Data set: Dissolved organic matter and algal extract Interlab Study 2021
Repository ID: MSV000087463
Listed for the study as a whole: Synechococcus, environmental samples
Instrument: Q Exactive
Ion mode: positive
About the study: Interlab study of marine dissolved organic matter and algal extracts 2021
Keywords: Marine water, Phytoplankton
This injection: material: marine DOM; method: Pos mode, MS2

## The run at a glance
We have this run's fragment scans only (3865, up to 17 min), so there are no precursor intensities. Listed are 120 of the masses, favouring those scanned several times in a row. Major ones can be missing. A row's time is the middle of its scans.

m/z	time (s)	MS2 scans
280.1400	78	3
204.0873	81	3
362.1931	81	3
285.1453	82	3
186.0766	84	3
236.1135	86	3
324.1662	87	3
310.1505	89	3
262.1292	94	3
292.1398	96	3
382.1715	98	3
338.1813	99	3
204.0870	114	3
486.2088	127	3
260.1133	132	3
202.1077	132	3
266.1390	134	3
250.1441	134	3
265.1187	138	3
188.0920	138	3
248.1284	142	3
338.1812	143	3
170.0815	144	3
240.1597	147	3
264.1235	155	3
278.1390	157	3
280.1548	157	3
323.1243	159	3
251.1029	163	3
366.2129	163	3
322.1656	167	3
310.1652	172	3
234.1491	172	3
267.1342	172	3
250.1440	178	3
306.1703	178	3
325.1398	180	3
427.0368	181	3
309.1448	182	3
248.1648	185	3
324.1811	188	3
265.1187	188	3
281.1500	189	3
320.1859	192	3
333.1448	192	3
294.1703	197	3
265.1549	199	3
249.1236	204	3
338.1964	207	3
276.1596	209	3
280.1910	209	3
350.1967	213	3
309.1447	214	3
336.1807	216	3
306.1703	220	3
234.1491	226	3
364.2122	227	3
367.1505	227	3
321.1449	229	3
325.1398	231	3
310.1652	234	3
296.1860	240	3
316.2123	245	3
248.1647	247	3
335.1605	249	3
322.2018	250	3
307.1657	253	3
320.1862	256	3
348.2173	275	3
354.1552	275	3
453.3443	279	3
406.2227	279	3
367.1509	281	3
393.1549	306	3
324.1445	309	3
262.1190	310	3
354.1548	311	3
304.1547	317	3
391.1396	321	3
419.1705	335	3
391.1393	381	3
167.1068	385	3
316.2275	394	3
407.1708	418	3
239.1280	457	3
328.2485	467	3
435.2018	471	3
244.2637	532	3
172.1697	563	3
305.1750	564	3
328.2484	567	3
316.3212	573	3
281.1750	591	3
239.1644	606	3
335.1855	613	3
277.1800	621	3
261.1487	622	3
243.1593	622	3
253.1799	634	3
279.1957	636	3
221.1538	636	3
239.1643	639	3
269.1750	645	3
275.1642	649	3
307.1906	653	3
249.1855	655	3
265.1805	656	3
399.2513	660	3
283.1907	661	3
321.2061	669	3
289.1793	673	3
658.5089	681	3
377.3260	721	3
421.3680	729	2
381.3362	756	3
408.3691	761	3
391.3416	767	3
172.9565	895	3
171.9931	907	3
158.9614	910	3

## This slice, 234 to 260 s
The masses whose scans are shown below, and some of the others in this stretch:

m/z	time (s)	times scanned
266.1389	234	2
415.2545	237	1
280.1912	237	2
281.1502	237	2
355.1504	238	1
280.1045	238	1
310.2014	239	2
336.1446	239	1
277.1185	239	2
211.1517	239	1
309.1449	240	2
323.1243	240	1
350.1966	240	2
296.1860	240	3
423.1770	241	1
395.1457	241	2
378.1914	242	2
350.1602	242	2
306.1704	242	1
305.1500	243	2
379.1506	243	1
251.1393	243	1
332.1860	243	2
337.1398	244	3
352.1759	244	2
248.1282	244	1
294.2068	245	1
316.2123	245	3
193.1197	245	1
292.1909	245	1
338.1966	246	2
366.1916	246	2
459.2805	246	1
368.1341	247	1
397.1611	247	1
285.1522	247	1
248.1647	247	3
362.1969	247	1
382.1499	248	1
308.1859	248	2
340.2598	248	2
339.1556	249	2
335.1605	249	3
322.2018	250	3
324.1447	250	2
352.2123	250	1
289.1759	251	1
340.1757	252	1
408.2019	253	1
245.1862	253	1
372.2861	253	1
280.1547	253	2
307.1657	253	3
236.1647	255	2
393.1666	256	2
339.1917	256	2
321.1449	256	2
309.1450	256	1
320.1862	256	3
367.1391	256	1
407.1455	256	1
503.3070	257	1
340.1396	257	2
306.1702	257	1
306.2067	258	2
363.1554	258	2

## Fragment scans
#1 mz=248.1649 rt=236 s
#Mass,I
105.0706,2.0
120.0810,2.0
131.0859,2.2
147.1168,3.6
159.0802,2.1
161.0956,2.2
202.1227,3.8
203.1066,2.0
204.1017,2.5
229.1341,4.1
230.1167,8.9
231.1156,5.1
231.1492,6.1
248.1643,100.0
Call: The ion is C15H22NO2+.
Fragment ions: 105.0706 = C8H9+; 120.0810 = C8H10N+; 131.0859 = C10H11+; 147.1168 = C11H15+; 159.0802 = C11H11O+; 202.1227 = C13H16NO+; 203.1066 = C13H15O2+; 204.1017 = C12H14NO2+; 248.1643 = C15H22NO2+ precursor

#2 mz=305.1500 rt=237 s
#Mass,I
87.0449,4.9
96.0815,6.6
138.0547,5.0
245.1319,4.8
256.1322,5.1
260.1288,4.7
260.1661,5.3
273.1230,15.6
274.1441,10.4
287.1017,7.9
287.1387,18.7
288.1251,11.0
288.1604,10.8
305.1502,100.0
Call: The ion is C16H21N2O4+.
Fragment ions: 87.0449 = C4H7O2+; 96.0815 = C6H10N+; 138.0547 = C7H8NO2+; 260.1288 = C15H18NO3+; 273.1230 = C15H17N2O3+; 287.1387 = C16H19N2O3+; 288.1251 = C16H18NO4+; 305.1502 = C16H21N2O4+ precursor

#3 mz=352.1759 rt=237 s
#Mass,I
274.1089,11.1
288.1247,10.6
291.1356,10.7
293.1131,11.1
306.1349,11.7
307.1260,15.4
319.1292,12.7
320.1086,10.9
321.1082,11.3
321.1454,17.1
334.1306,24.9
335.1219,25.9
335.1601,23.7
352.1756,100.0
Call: Neutral losses: C2H6O to 306.1349. No confident formula. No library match.

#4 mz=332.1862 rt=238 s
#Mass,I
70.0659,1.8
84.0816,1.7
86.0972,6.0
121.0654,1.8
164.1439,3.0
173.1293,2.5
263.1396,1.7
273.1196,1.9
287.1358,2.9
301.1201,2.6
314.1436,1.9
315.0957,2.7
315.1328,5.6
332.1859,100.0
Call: Ion formula probably C19H26NO4+.
Fragment ions: 70.0659 = C4H8N+; 84.0816 = C5H10N+; 86.0972 = C5H12N+; 121.0654 = C8H9O+; 164.1439 = C11H18N+; 332.1859 = C19H26NO4+ precursor

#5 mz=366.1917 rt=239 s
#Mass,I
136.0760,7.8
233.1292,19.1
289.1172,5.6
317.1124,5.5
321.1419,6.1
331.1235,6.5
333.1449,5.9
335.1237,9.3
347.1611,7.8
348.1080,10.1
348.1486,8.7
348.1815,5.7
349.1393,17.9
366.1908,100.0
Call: Ion formula probably C19H28NO6+.

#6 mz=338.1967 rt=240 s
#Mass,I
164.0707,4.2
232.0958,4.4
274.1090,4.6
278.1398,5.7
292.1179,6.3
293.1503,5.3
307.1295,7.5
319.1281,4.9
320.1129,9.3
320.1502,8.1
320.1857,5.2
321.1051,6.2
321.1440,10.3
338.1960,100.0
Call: Ion formula probably C18H28NO5+. A better scan would help confirm this.

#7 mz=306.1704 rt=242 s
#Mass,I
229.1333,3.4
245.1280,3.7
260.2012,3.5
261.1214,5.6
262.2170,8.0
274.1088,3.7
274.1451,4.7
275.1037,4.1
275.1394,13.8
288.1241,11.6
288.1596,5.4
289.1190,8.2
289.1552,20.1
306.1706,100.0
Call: Ion formula probably C17H24NO4+. A better scan would help confirm this.

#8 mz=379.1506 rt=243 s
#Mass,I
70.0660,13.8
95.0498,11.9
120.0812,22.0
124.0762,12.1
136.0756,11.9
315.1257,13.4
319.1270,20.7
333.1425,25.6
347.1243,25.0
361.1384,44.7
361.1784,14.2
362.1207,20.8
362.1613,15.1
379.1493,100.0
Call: Ion formula probably C18H23N2O7+. A better scan would help confirm this.
Fragment ions: 70.0660 = C4H8N+; 95.0498 = C6H7O+; 120.0812 = C8H10N+; 124.0762 = C7H10NO+; 136.0756 = C8H10NO+; 347.1243 = C17H19N2O6+; 379.1493 = C18H23N2O7+ precursor

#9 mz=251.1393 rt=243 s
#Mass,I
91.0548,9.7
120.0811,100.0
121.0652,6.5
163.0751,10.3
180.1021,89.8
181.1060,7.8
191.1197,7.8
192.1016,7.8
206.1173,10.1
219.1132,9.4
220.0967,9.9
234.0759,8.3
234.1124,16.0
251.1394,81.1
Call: Ion C13H19N2O3+, likely [M+H]+ of C13H18N2O3; structure open. Likely class: Carboxylic acids and derivatives.
Fragment ions: 91.0548 = C7H7+; 120.0811 = C8H10N+; 121.0652 = C8H9O+; 163.0751 = C10H11O2+; 180.1021 = C10H14NO2+; 191.1197 = C11H15N2O+; 192.1016 = C11H14NO2+; 206.1173 = C12H16NO2+; 219.1132 = C12H15N2O2+; 220.0967 = C12H14NO3+; 234.1124 = C13H16NO3+; 251.1394 = C13H19N2O3+ precursor
Candidates for C13H18N2O3 [M+H]+, with the chance of each: COC(=O)C(Cc1ccccc1)NC(=O)C(C)N (0.23); something else (0.77)

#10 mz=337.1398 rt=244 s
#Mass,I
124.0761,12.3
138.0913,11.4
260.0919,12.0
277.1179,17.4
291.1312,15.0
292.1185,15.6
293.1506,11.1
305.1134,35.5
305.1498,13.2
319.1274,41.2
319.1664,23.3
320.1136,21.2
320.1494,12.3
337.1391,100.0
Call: The ion is C16H21N2O6+.
Fragment ions: 124.0761 = C7H10NO+; 138.0913 = C8H12NO+; 260.0919 = C14H14NO4+; 277.1179 = C14H17N2O4+; 292.1185 = C15H18NO5+; 293.1506 = C15H21N2O4+; 305.1134 = C15H17N2O5+; 320.1136 = C16H18NO6+; 337.1391 = C16H21N2O6+ precursor

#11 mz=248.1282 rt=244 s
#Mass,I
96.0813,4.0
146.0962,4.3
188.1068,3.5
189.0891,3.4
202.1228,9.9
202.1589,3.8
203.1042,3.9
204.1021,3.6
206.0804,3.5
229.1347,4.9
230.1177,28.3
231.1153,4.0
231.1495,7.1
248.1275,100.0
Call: The ion is C14H18NO3+.
Fragment ions: 96.0813 = C6H10N+; 146.0962 = C10H12N+; 188.1068 = C12H14NO+; 202.1228 = C13H16NO+; 204.1021 = C12H14NO2+; 230.1177 = C14H16NO2+; 248.1275 = C14H18NO3+ precursor

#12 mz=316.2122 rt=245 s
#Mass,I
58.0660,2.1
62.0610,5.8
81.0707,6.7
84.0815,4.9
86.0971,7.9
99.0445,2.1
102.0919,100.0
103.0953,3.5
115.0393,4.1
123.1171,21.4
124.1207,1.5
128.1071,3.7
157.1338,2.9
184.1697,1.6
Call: Ion C16H30NO5+, likely [M+H]+ of C16H29NO5; structure open. Likely class: Fatty Acyls.
Fragment ions: 62.0610 = C2H8NO+; 81.0707 = C6H9+; 84.0815 = C5H10N+; 86.0971 = C5H12N+; 102.0919 = C5H12NO+; 115.0393 = C5H7O3+; 123.1171 = C9H15+
Candidates for C16H29NO5 [M+H]+, with the chance of each: COC(=O)CCC(=O)OCCN1C(C)(C)CC(O)CC1(C)C (0.10); CC1(C)CC(OC(=O)CCCC(=O)O)CC(C)(C)N1CCO (in silico) (0.04); COC(=O)CCC(=O)OC1CC(C)(C)N(CCO)C(C)(C)C1 (in silico) (0.04); something else (0.82)

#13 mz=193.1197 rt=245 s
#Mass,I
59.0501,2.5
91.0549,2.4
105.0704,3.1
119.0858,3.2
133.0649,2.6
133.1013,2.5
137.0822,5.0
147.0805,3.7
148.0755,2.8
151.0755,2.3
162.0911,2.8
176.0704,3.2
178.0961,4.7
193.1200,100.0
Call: Ion formula probably C8H13N6+. This spectrum alone may not be enough to confirm it.

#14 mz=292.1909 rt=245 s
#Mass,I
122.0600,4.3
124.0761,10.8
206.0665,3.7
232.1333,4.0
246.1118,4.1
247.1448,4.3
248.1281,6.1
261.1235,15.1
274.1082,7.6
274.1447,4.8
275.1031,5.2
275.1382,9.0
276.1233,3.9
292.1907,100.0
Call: The ion is C17H26NO3+. Another ion of the same compound would help confirm this.

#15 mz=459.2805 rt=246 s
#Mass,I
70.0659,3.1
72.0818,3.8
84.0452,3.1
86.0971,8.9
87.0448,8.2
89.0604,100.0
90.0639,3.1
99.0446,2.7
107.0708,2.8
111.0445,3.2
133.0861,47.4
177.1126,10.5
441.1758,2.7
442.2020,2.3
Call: [M+H]+ of C20H42O11, probably decaethylene glycol, OCCOCCOCCOCCOCCOCCOCCOCCOCCOCCO. Likely class: Organooxygen compounds.
Fragment ions: 87.0448 = C4H7O2+; 89.0604 = C4H9O2+ (*CCOCCO); 177.1126 = C8H17O4+ (*CCOCCOCCOCCO)
Candidates for C20H42O11 [M+H]+, with the chance of each: decaethylene glycol, OCCOCCOCCOCCOCCOCCOCCOCCOCCOCCO (0.87); something else (0.13)

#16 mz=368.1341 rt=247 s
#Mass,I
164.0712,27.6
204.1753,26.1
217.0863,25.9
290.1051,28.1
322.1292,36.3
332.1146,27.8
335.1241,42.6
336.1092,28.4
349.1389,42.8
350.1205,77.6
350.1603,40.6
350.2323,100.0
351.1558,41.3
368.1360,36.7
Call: The ion is C17H22NO8+. A better scan would help confirm this.
Fragment ions: 164.0712 = C9H10NO2+; 217.0863 = C13H13O3+; 290.1051 = C15H16NO5+; 322.1292 = C16H20NO6+; 332.1146 = C17H18NO6+; 336.1092 = C16H18NO7+; 368.1360 = C17H22NO8+ precursor

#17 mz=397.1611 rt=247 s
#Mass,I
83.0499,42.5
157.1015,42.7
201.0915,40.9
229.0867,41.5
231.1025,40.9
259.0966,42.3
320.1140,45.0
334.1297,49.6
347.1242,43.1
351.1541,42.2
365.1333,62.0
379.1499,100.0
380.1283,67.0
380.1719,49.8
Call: Reads as metal adduct ion.

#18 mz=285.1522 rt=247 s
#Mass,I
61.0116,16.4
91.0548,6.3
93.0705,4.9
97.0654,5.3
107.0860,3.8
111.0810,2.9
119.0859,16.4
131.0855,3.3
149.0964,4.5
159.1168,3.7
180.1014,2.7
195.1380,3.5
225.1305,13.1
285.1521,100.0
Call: Neutral losses: C2H4O2 to 225.1305. By mass alone: 119.0859 C9H11+, 111.0810 C7H11O+, 107.0860 C8H11+, 97.0654 C6H9O+, 93.0705 C7H9+, 91.0548 C7H7+. No confident formula. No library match.

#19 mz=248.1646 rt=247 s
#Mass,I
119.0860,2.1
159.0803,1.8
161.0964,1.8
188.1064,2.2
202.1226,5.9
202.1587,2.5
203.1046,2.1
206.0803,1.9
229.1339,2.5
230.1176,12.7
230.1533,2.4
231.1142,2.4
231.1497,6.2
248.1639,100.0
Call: The ion is C15H22NO2+.

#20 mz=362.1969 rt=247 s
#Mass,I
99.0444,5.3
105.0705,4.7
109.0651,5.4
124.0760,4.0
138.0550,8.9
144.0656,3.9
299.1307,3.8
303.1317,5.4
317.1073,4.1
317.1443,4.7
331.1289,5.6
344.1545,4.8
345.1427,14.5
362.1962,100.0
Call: Ion formula probably C20H28NO5+.
Fragment ions: 99.0444 = C5H7O2+; 105.0705 = C8H9+; 109.0651 = C7H9O+; 124.0760 = C7H10NO+; 138.0550 = C7H8NO2+; 144.0656 = C6H10NO3+; 362.1962 = C20H28NO5+ precursor

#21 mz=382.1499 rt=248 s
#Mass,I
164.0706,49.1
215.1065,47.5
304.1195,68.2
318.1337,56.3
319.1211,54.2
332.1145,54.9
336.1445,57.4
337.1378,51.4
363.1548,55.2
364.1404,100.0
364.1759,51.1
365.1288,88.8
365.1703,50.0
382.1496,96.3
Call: Ion formula probably C18H24NO8+.
Fragment ions: 164.0706 = C9H10NO2+; 215.1065 = C14H15O2+; 304.1195 = C16H18NO5+; 318.1337 = C17H20NO5+; 332.1145 = C17H18NO6+; 336.1445 = C17H22NO6+; 364.1404 = C18H22NO7+; 382.1496 = C18H24NO8+ precursor

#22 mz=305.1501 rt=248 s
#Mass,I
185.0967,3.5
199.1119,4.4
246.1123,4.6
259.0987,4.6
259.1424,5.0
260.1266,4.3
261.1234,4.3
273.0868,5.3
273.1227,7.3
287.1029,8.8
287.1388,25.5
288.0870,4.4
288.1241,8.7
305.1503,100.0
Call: Ion C16H21N2O4+, likely [M+H]+ of C16H20N2O4; structure open.
Fragment ions: 185.0967 = C13H13O+; 199.1119 = C14H15O+; 246.1123 = C14H16NO3+; 259.0987 = C15H15O4+; 261.1234 = C14H17N2O3+; 287.1388 = C16H19N2O3+; 288.1241 = C16H18NO4+; 305.1503 = C16H21N2O4+ precursor

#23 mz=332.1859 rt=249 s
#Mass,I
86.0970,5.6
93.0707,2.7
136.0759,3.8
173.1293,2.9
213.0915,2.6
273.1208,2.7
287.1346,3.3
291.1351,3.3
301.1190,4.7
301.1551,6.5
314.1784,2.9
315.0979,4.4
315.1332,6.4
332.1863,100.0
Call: Ion formula probably C19H26NO4+. A better scan would help confirm this.
Fragment ions: 86.0970 = C5H12N+; 93.0707 = C7H9+; 136.0759 = C8H10NO+; 213.0915 = C14H13O2+; 332.1863 = C19H26NO4+ precursor

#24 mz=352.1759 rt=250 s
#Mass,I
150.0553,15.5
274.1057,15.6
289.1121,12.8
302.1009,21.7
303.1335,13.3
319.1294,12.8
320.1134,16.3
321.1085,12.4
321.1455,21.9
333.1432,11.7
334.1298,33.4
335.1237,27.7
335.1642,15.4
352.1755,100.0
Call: Ion formula probably C18H26NO6+. This spectrum alone may not be enough to confirm it.

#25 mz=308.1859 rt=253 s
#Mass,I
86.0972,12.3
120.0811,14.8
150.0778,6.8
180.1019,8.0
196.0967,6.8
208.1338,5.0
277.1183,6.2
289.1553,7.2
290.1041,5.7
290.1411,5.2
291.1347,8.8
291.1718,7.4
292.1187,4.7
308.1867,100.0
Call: Ion C17H26NO4+, likely [M+H]+ of C17H25NO4; structure open.
Fragment ions: 86.0972 = C5H12N+; 120.0811 = C8H10N+; 180.1019 = C10H14NO2+; 196.0967 = C10H14NO3+; 208.1338 = C12H18NO2+; 308.1867 = C17H26NO4+ precursor

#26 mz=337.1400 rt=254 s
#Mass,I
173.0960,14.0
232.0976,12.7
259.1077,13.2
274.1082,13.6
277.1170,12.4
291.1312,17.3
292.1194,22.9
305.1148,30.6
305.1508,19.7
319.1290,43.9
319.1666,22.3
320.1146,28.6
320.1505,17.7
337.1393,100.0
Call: The ion is C16H21N2O6+.
Fragment ions: 173.0960 = C12H13O+; 232.0976 = C13H14NO3+; 259.1077 = C14H15N2O3+; 274.1082 = C15H16NO4+; 292.1194 = C15H18NO5+; 305.1148 = C15H17N2O5+; 319.1290 = C16H19N2O5+; 320.1146 = C16H18NO6+; 337.1393 = C16H21N2O6+ precursor

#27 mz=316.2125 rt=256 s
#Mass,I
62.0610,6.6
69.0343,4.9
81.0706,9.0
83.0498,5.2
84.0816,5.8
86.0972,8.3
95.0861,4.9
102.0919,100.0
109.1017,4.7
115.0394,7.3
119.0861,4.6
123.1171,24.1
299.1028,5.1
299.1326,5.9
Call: Ion C16H30NO5+, likely [M+H]+ of C16H29NO5; structure open. Likely class: Fatty Acyls.
Fragment ions: 62.0610 = C2H8NO+; 69.0343 = C4H5O+; 81.0706 = C6H9+; 83.0498 = C5H7O+; 84.0816 = C5H10N+; 86.0972 = C5H12N+; 95.0861 = C7H11+; 102.0919 = C5H12NO+; 109.1017 = C8H13+; 115.0394 = C5H7O3+; 119.0861 = C9H11+; 123.1171 = C9H15+
Candidates for C16H29NO5 [M+H]+, with the chance of each: COC(=O)CCC(=O)OCCN1C(C)(C)CC(O)CC1(C)C (0.10); CC1(C)CC(OC(=O)CCCC(=O)O)CC(C)(C)N1CCO (in silico) (0.04); COC(=O)CCC(=O)OC1CC(C)(C)N(CCO)C(C)(C)C1 (in silico) (0.04); something else (0.82)

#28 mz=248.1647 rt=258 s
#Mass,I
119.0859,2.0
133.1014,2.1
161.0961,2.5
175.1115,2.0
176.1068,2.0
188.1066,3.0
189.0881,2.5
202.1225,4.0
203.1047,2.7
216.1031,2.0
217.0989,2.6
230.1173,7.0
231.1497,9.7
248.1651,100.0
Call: The ion is C15H22NO2+.
Fragment ions: 119.0859 = C9H11+; 161.0961 = C11H13O+; 175.1115 = C12H15O+; 176.1068 = C11H14NO+; 188.1066 = C12H14NO+; 202.1225 = C13H16NO+; 248.1651 = C15H22NO2+ precursor

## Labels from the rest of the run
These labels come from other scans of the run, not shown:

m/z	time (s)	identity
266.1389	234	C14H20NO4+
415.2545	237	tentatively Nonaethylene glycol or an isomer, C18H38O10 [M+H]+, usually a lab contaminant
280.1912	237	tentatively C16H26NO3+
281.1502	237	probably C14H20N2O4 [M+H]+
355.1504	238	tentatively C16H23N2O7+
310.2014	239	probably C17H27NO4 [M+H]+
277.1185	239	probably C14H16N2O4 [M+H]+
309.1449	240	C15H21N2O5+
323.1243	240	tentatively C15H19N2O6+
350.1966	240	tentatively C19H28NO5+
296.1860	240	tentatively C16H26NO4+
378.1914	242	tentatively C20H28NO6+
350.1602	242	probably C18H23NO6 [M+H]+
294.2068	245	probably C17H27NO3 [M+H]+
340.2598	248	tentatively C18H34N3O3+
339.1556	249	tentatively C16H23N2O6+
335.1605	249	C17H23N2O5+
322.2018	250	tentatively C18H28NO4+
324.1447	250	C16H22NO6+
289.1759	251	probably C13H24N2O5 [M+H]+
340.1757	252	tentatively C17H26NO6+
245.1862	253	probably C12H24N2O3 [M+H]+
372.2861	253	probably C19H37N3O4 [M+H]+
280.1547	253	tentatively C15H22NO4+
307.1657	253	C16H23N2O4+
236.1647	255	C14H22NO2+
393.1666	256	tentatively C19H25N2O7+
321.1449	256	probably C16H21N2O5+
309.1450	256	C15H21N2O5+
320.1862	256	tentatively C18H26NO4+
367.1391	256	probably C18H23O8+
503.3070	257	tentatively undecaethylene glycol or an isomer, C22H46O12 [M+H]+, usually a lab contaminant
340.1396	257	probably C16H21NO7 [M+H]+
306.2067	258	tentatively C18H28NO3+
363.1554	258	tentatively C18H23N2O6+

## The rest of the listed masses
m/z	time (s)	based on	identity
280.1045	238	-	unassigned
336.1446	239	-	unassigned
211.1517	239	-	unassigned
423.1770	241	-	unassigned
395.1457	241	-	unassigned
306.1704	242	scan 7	tentatively C17H24NO4+
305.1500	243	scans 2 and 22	probably C16H20N2O4 [M+H]+
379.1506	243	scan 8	tentatively C18H23N2O7+
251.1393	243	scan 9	probably C13H18N2O3 [M+H]+
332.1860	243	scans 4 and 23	tentatively C19H26NO4+
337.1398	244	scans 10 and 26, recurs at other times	C16H21N2O6+ (perhaps background, or a peak's tail)
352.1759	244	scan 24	tentatively C18H26NO6+
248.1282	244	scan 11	C14H18NO3+
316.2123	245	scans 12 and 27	probably C16H29NO5 [M+H]+
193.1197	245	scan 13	tentatively C8H13N6+
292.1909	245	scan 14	probably C17H26NO3+
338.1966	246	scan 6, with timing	tentatively C18H28NO5+, though it may just be [M+Na]+ of the molecule that gives 316.2123 (C16H29NO5)
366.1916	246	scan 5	tentatively C19H28NO6+
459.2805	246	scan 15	likely decaethylene glycol, C20H42O11 [M+H]+, usually a lab contaminant
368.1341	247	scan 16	probably C17H22NO8+
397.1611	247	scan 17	probably a metal adduct ion
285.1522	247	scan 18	unassigned
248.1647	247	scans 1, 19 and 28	C15H22NO2+
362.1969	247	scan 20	tentatively C20H28NO5+
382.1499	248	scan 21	tentatively C18H24NO8+
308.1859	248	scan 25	probably C17H25NO4 [M+H]+
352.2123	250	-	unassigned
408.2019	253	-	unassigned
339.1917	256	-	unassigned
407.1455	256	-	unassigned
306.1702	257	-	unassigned